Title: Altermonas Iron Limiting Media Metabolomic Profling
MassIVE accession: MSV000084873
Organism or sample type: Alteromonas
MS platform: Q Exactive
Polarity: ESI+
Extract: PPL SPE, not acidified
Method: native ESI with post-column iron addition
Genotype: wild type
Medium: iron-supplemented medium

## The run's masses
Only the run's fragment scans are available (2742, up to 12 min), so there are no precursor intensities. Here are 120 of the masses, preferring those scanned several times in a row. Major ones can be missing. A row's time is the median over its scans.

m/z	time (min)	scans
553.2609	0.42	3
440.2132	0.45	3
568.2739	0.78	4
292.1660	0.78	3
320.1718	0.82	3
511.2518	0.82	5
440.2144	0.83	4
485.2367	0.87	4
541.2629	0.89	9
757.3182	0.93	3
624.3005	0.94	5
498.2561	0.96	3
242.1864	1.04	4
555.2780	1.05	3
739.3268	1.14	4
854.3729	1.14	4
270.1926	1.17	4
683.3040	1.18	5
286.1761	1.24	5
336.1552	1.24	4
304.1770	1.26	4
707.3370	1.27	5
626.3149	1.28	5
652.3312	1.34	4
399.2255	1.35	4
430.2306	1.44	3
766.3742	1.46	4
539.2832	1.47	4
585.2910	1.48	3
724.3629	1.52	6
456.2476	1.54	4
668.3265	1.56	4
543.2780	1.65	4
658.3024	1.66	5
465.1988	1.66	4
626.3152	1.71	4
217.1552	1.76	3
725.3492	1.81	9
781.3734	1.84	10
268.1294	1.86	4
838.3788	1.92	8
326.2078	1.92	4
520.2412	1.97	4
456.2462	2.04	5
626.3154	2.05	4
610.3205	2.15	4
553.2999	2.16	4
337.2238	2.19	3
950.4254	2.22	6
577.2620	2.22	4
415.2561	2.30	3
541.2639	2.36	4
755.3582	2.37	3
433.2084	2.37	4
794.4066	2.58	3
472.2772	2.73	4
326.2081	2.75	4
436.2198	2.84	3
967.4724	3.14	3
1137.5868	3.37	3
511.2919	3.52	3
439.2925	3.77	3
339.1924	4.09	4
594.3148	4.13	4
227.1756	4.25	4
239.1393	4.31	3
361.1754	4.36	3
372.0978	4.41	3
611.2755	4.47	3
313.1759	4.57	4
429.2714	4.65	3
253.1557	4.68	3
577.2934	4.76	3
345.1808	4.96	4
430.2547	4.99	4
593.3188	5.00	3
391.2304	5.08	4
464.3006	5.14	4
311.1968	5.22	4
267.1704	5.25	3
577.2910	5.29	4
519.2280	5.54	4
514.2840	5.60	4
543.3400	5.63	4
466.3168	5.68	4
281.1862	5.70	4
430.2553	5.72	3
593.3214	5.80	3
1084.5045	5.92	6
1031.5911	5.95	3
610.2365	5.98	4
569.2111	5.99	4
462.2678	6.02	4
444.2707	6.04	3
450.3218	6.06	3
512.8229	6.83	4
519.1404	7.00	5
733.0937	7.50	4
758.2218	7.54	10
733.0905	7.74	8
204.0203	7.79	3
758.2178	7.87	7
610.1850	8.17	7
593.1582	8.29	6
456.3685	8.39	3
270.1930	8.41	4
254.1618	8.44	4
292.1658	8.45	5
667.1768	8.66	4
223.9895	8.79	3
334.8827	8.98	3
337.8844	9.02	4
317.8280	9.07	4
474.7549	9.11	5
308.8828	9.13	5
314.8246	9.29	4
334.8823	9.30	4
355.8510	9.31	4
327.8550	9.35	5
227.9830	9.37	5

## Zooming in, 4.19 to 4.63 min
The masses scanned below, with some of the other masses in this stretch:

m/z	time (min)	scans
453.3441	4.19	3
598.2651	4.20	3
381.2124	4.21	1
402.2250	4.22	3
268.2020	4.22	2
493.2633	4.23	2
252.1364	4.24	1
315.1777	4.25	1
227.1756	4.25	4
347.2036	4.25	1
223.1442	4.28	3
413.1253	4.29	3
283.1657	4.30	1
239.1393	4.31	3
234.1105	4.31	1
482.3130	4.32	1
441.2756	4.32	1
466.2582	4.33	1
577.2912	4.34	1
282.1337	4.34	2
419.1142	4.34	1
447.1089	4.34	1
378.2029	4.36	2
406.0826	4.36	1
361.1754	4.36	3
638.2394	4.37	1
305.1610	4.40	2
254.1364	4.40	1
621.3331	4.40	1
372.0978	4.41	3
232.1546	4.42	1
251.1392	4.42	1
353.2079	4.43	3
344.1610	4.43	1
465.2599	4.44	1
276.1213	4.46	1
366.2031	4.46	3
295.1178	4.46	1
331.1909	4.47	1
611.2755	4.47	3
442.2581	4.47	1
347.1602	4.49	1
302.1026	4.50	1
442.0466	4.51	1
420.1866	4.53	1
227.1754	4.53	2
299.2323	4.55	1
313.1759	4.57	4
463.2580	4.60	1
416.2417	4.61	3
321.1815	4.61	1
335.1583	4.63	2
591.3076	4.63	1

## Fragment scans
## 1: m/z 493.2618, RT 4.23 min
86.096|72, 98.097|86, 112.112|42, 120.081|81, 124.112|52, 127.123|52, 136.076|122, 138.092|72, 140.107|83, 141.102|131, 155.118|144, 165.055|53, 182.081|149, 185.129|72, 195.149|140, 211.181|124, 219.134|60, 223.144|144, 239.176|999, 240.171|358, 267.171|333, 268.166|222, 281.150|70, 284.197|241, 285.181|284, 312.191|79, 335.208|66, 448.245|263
Fragments with one fitting formula: 155.118 C8H15N2O+, 141.102 C7H13N2O+, 140.107 C8H14NO+, 138.092 C8H12NO+, 136.076 C8H10NO+, 127.123 C7H15N2+, 124.112 C8H14N+, 120.081 C8H10N+, 98.097 C6H12N+, 86.096 C5H12N+. Candidate ion formulas, none certain: C19H37N6O9+, score 0.41. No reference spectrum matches.

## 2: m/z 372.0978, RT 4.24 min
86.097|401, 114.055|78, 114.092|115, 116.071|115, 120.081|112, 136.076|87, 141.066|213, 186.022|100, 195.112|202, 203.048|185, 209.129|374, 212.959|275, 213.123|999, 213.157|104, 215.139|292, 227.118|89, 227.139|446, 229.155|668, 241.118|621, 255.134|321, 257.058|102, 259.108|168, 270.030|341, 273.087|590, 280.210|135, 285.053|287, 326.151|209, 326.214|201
Probably not a sample metabolite as such: iron adduct ion, FeC14H24N2O6+. This scan alone may not settle the call. (p = 0.64)

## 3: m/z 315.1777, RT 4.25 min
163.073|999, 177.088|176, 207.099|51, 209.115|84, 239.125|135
Candidate ion formulas, none certain: C14H28NaO6+, score 0.10. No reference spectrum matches.

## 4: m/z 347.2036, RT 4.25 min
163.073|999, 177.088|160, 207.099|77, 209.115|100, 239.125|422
Tentatively COCNc1nc(N(COC)COC)nc(N(COC)COC)n1 (C13H26N6O5, [M+H]+). (p = 0.69). Class: Triazines.
Candidates for C13H26N6O5 [M+H]+, with the chance of each: COCNc1nc(N(COC)COC)nc(N(COC)COC)n1: 0.69 | not listed: 0.31
Assigned peaks: 163.073 C6H7N6+ | 177.088 C7H9N6+

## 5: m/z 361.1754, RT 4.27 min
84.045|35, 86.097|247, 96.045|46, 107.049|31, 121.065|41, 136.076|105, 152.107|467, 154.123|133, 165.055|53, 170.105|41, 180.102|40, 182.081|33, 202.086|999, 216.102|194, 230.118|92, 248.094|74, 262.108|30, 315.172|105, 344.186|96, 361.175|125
Ion formula probably C19H25N2O5+. (p = 0.65).
Assigned peaks: 86.097 C5H12N+ | 96.045 C5H6NO+ | 121.065 C8H9O+ | 136.076 C8H10NO+ | 152.107 C9H14NO+ | 154.123 C9H16NO+ | 165.055 C9H9O3+ | 180.102 C10H14NO2+ | 202.086 C12H12NO2+ | 216.102 C13H14NO2+ | 230.118 C14H16NO2+ | 315.172 C18H23N2O3+ | 361.175 C19H25N2O5+ precursor

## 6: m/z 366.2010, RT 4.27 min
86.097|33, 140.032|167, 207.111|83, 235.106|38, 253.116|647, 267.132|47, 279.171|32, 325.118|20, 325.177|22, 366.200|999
Ion C16H29N3NaO5+, likely [M+Na]+ of C16H29N3O5; structure open. (p = 0.73).
Assigned peaks: 86.097 C5H12N+ | 140.032 C4H7NNaO3+ | 207.111 C9H16N2NaO2+ | 235.106 C10H16N2NaO3+ | 253.116 C10H18N2NaO4+ | 267.132 C11H20N2NaO4+ | 279.171 C15H23N2O3+ | 366.200 C16H29N3NaO5+ precursor

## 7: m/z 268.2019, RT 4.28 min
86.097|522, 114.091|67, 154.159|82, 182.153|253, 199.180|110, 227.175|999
The ion is C14H26N3O2+. Another ion of the same compound would help confirm this.

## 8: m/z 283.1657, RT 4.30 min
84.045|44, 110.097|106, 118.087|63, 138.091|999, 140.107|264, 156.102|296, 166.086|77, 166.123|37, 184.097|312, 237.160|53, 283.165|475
Ion formula probably C14H23N2O4+. This scan alone may not settle the call. (p = 0.75).
Assigned peaks: 84.045 C4H6NO+ | 110.097 C7H12N+ | 118.087 C5H12NO2+ | 138.091 C8H12NO+ | 140.107 C8H14NO+ | 156.102 C8H14NO2+ | 166.086 C9H12NO2+ | 184.097 C9H14NO3+ | 237.160 C13H21N2O2+ | 283.165 C14H23N2O4+ precursor

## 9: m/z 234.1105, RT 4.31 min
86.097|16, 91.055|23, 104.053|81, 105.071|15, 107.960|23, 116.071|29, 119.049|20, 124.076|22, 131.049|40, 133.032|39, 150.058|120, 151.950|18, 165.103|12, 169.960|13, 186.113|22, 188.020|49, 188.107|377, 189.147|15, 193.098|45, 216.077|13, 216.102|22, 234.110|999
Fragments with one fitting formula: 124.076 C7H10NO+, 116.071 C5H10NO2+, 91.055 C7H7+. No formula scored well. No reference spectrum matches.

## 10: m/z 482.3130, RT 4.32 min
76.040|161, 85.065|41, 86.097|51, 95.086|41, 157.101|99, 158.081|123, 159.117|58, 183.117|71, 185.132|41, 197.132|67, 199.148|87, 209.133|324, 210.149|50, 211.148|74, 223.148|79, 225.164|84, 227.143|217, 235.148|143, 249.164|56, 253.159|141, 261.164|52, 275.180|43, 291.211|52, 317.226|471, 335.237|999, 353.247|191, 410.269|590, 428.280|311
Losses from the precursor: 3 H2O to 428.280. Fragments with one fitting formula: 159.117 C12H15+, 158.081 C7H12NO3+, 157.101 C12H13+, 86.097 C5H12N+. Candidate ion formulas, none certain: C26H44NO7+, score 0.32. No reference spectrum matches. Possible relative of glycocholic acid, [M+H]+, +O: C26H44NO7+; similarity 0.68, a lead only.

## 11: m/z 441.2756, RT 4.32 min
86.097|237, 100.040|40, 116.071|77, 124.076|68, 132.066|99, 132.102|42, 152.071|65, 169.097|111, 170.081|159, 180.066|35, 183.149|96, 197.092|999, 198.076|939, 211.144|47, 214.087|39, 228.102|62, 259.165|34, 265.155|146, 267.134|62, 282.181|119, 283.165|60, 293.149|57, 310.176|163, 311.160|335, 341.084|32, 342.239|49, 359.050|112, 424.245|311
Fragments with one fitting formula: 170.081 C8H12NO3+, 169.097 C8H13N2O2+, 152.071 C8H10NO2+, 132.066 C5H10NO3+, 124.076 C7H10NO+, 116.071 C5H10NO2+, 86.097 C5H12N+. Often a marker: 86.097 (leucine or isoleucine immonium); isomers are possible. No formula scored well. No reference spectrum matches.

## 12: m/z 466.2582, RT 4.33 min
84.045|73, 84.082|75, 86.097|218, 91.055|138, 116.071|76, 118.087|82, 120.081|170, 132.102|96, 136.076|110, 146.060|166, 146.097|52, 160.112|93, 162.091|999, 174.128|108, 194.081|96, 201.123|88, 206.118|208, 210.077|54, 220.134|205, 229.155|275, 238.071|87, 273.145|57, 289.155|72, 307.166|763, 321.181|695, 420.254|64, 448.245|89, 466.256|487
Fragments with one fitting formula: 174.128 C12H16N+, 160.112 C11H14N+, 146.097 C10H12N+, 136.076 C8H10NO+, 132.102 C6H14NO2+, 120.081 C8H10N+, 118.087 C5H12NO2+, 116.071 C5H10NO2+, 91.055 C7H7+, 86.097 C5H12N+. Often a marker: 120.081 (phenylalanine immonium), 86.097 (leucine or isoleucine immonium); isomers are possible. No formula scored well. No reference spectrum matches.

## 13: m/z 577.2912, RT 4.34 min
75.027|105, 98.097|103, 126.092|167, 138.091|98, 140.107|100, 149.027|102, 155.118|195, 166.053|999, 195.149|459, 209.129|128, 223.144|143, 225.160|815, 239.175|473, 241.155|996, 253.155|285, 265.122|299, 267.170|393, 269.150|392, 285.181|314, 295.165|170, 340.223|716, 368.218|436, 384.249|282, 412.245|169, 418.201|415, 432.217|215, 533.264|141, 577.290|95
Fragments with one fitting formula: 155.118 C8H15N2O+, 140.107 C8H14NO+, 138.091 C8H12NO+, 126.092 C7H12NO+, 98.097 C6H12N+. No formula scored well. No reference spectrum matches.

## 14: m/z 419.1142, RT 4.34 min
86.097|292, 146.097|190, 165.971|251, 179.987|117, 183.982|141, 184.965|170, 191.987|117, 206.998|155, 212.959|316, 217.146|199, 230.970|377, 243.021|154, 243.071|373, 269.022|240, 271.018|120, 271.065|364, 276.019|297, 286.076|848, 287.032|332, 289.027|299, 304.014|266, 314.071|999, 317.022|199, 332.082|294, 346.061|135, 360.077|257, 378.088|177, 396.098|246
Fragments with one fitting formula: 146.097 C10H12N+, 86.097 C5H12N+. Often a marker: 86.097 (leucine or isoleucine immonium); isomers are possible. No formula scored well. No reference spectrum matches.

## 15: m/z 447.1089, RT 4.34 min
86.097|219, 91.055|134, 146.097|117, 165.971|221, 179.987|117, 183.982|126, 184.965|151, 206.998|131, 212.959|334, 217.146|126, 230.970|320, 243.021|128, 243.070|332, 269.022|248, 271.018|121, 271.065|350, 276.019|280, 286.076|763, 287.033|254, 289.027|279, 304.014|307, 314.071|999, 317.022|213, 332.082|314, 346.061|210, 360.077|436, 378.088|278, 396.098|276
Fragments with one fitting formula: 146.097 C10H12N+, 91.055 C7H7+, 86.097 C5H12N+. Often a marker: 86.097 (leucine or isoleucine immonium); isomers are possible. No formula scored well. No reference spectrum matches.

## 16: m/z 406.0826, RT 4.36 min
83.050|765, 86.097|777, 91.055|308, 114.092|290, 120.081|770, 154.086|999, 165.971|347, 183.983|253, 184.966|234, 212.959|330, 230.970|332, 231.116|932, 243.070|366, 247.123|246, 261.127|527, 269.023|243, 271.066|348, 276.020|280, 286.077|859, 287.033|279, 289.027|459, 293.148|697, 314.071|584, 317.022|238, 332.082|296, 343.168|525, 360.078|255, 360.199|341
Losses from the precursor: CH2O2 to 360.078, C2H2O3 to 332.082. Fragments with one fitting formula: 154.086 C8H12NO2+, 120.081 C8H10N+, 114.092 C6H12NO+, 91.055 C7H7+, 86.097 C5H12N+, 83.050 C5H7O+. Often a marker: 120.081 (phenylalanine immonium), 91.055 (benzyl or tropylium), 86.097 (leucine or isoleucine immonium); isomers are possible. No formula scored well. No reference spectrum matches.

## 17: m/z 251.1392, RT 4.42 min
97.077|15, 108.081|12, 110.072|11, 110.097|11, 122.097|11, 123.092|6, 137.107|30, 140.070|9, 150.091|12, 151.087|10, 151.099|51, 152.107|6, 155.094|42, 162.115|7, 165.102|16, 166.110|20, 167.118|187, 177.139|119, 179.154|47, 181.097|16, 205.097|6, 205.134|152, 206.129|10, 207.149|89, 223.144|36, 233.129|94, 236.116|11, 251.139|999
Ion C13H19N2O3+, likely [M+H]+ of C13H18N2O3; structure open. (p = 0.82).
Assigned peaks: 97.077 C5H9N2+ | 108.081 C7H10N+ | 110.097 C7H12N+ | 122.097 C8H12N+ | 137.107 C8H13N2+ | 140.070 C7H10NO2+ | 150.091 C9H12NO+ | 151.087 C8H11N2O+ | 151.099 C9H13NO+• | 165.102 C9H13N2O+ | 166.110 C9H14N2O+• | 167.118 C9H15N2O+ | 177.139 C11H17N2+ | 179.154 C11H19N2+ | 181.097 C9H13N2O2+ | 205.134 C12H17N2O+ | 207.149 C12H19N2O+ | 223.144 C12H19N2O2+ | 233.129 C13H17N2O2+ | 251.139 C13H19N2O3+ precursor

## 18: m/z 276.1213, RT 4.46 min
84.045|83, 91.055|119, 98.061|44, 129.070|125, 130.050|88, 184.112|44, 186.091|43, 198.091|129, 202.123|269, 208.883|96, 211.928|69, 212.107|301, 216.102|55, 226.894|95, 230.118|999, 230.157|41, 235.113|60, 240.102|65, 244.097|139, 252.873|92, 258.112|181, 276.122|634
Ion formula probably C15H18NO4+. (p = 0.74).
Assigned peaks: 84.045 C4H6NO+ | 91.055 C7H7+ | 98.061 C5H8NO+ | 129.070 C10H9+ | 130.050 C5H8NO3+ | 184.112 C13H14N+ | 186.091 C12H12NO+ | 198.091 C13H12NO+ | 202.123 C13H16NO+ | 212.107 C14H14NO+ | 216.102 C13H14NO2+ | 230.118 C14H16NO2+ | 240.102 C15H14NO2+ | 244.097 C14H14NO3+ | 258.112 C15H16NO3+ | 276.122 C15H18NO4+ precursor

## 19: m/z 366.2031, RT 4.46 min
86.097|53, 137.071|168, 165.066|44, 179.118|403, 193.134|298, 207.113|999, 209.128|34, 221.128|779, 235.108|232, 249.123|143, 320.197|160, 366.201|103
Ion formula probably C18H28N3O5+. (p = 0.51).
Assigned peaks: 86.097 C5H12N+ | 137.071 C7H9N2O+ | 165.066 C8H9N2O2+ | 179.118 C10H15N2O+ | 193.134 C11H17N2O+ | 207.113 C11H15N2O2+ | 221.128 C12H17N2O2+ | 235.108 C12H15N2O3+ | 249.123 C13H17N2O3+ | 320.197 C17H26N3O3+ | 366.201 C18H28N3O5+ precursor

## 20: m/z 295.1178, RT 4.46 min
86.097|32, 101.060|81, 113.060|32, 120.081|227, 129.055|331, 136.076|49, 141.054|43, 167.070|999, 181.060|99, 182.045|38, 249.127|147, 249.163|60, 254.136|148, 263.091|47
Fragments with one fitting formula: 129.055 C6H9O3+, 120.081 C8H10N+, 101.060 C5H9O2+. Often a marker: 120.081 (phenylalanine immonium); isomers are possible. No formula scored well. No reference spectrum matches.

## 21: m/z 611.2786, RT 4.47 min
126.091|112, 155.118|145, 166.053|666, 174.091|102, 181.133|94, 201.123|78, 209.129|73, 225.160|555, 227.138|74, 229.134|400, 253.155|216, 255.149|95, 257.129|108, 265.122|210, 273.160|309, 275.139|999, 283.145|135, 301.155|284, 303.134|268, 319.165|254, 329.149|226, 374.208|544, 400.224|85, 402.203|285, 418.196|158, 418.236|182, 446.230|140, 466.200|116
Fragments with one fitting formula: 155.118 C8H15N2O+, 126.091 C7H12NO+. Candidate ion formulas, none certain: C33H43N2O7S+, score 0.14. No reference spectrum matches.

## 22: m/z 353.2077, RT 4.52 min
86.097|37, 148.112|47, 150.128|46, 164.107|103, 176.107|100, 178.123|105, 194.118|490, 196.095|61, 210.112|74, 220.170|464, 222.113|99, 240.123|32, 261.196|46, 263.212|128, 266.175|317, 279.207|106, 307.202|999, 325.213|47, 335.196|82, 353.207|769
Ion C18H29N2O5+, likely [M+H]+ of C18H28N2O5; structure open. (p = 0.93). Class: Carboxylic acids and derivatives.
Assigned peaks: 148.112 C10H14N+ | 150.128 C10H16N+ | 164.107 C10H14NO+ | 176.107 C11H14NO+ | 178.123 C11H16NO+ | 194.118 C11H16NO2+ | 210.112 C11H16NO3+ | 220.170 C14H22NO+ | 222.113 C12H16NO3+ | 261.196 C16H25N2O+ | 263.212 C16H27N2O+ | 266.175 C15H24NO3+ | 279.207 C16H27N2O2+ | 307.202 C17H27N2O3+ | 325.213 C17H29N2O4+ | 335.196 C18H27N2O4+ | 353.207 C18H29N2O5+ precursor

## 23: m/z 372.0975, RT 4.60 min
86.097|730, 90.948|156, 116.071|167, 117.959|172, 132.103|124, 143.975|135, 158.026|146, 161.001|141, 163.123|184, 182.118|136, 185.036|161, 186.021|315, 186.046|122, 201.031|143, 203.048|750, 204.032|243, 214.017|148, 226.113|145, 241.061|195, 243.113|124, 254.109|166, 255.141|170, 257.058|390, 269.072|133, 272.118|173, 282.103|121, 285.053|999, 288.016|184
Probably not a sample metabolite as such: iron adduct ion, FeC14H24N2O6+. (p = 0.75)

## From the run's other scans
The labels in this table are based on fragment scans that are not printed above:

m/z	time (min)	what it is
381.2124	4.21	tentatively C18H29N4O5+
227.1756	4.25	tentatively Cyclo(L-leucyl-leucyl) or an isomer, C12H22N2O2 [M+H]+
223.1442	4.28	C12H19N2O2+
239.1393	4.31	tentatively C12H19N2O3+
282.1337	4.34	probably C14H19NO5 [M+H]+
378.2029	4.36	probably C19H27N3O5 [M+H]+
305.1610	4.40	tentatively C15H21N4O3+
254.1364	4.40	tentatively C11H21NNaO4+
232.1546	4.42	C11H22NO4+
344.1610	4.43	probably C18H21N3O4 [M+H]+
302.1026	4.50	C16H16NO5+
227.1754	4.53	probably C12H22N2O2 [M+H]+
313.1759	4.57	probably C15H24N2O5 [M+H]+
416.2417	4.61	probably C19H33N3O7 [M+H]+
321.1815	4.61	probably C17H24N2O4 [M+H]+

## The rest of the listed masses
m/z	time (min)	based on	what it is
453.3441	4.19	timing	probably [2M+H]+ of the molecule that gives 227.1756 (tentatively Cyclo(L-leucyl-leucyl) or an isomer)
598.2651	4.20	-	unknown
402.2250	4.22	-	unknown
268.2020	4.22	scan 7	probably C14H26N3O2+
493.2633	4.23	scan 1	unknown
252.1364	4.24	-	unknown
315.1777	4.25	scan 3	unknown
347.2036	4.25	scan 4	tentatively COCNc1nc(N(COC)COC)nc(N(COC)COC)n1, C13H26N6O5 [M+H]+, usually a lab contaminant
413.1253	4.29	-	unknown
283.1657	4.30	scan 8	tentatively C14H23N2O4+
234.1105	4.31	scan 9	unknown
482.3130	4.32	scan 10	unknown
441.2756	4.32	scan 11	unknown
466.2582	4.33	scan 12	unknown
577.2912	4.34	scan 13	unknown
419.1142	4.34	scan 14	unknown
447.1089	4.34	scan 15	unknown
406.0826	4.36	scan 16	unknown
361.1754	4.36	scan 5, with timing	probably [M+H-NH3]+ of the molecule that gives 378.2029 (C19H27N3O5)
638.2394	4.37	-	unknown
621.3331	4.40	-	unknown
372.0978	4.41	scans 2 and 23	probably an iron adduct ion
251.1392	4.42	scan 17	probably C13H18N2O3 [M+H]+
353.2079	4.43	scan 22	probably C18H28N2O5 [M+H]+
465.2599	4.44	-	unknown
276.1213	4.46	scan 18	tentatively C15H18NO4+
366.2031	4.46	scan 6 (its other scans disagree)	probably C16H29N3O5 [M+Na]+
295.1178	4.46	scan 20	unknown
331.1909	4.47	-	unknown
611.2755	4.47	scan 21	unknown
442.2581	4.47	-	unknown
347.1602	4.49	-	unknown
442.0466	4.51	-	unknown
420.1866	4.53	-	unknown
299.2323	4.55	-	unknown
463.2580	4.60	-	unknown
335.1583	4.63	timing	probably [M+Na]+ of the molecule that gives 313.1759 (C15H24N2O5)
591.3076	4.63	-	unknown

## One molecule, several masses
- At 4.25 min, 2 masses probably come from one molecule, tentatively Cyclo(L-leucyl-leucyl) or an isomer (C12H22N2O2): 227.1756 [M+H]+ and 453.3441 [2M+H]+.
- At 4.36 min, 2 masses probably come from one molecule, C19H27N3O5: 378.2029 [M+H]+ and 361.1754 [M+H-NH3]+.
- At 4.57 min, 2 masses probably come from one molecule, C15H24N2O5: 313.1759 [M+H]+ and 335.1583 [M+Na]+.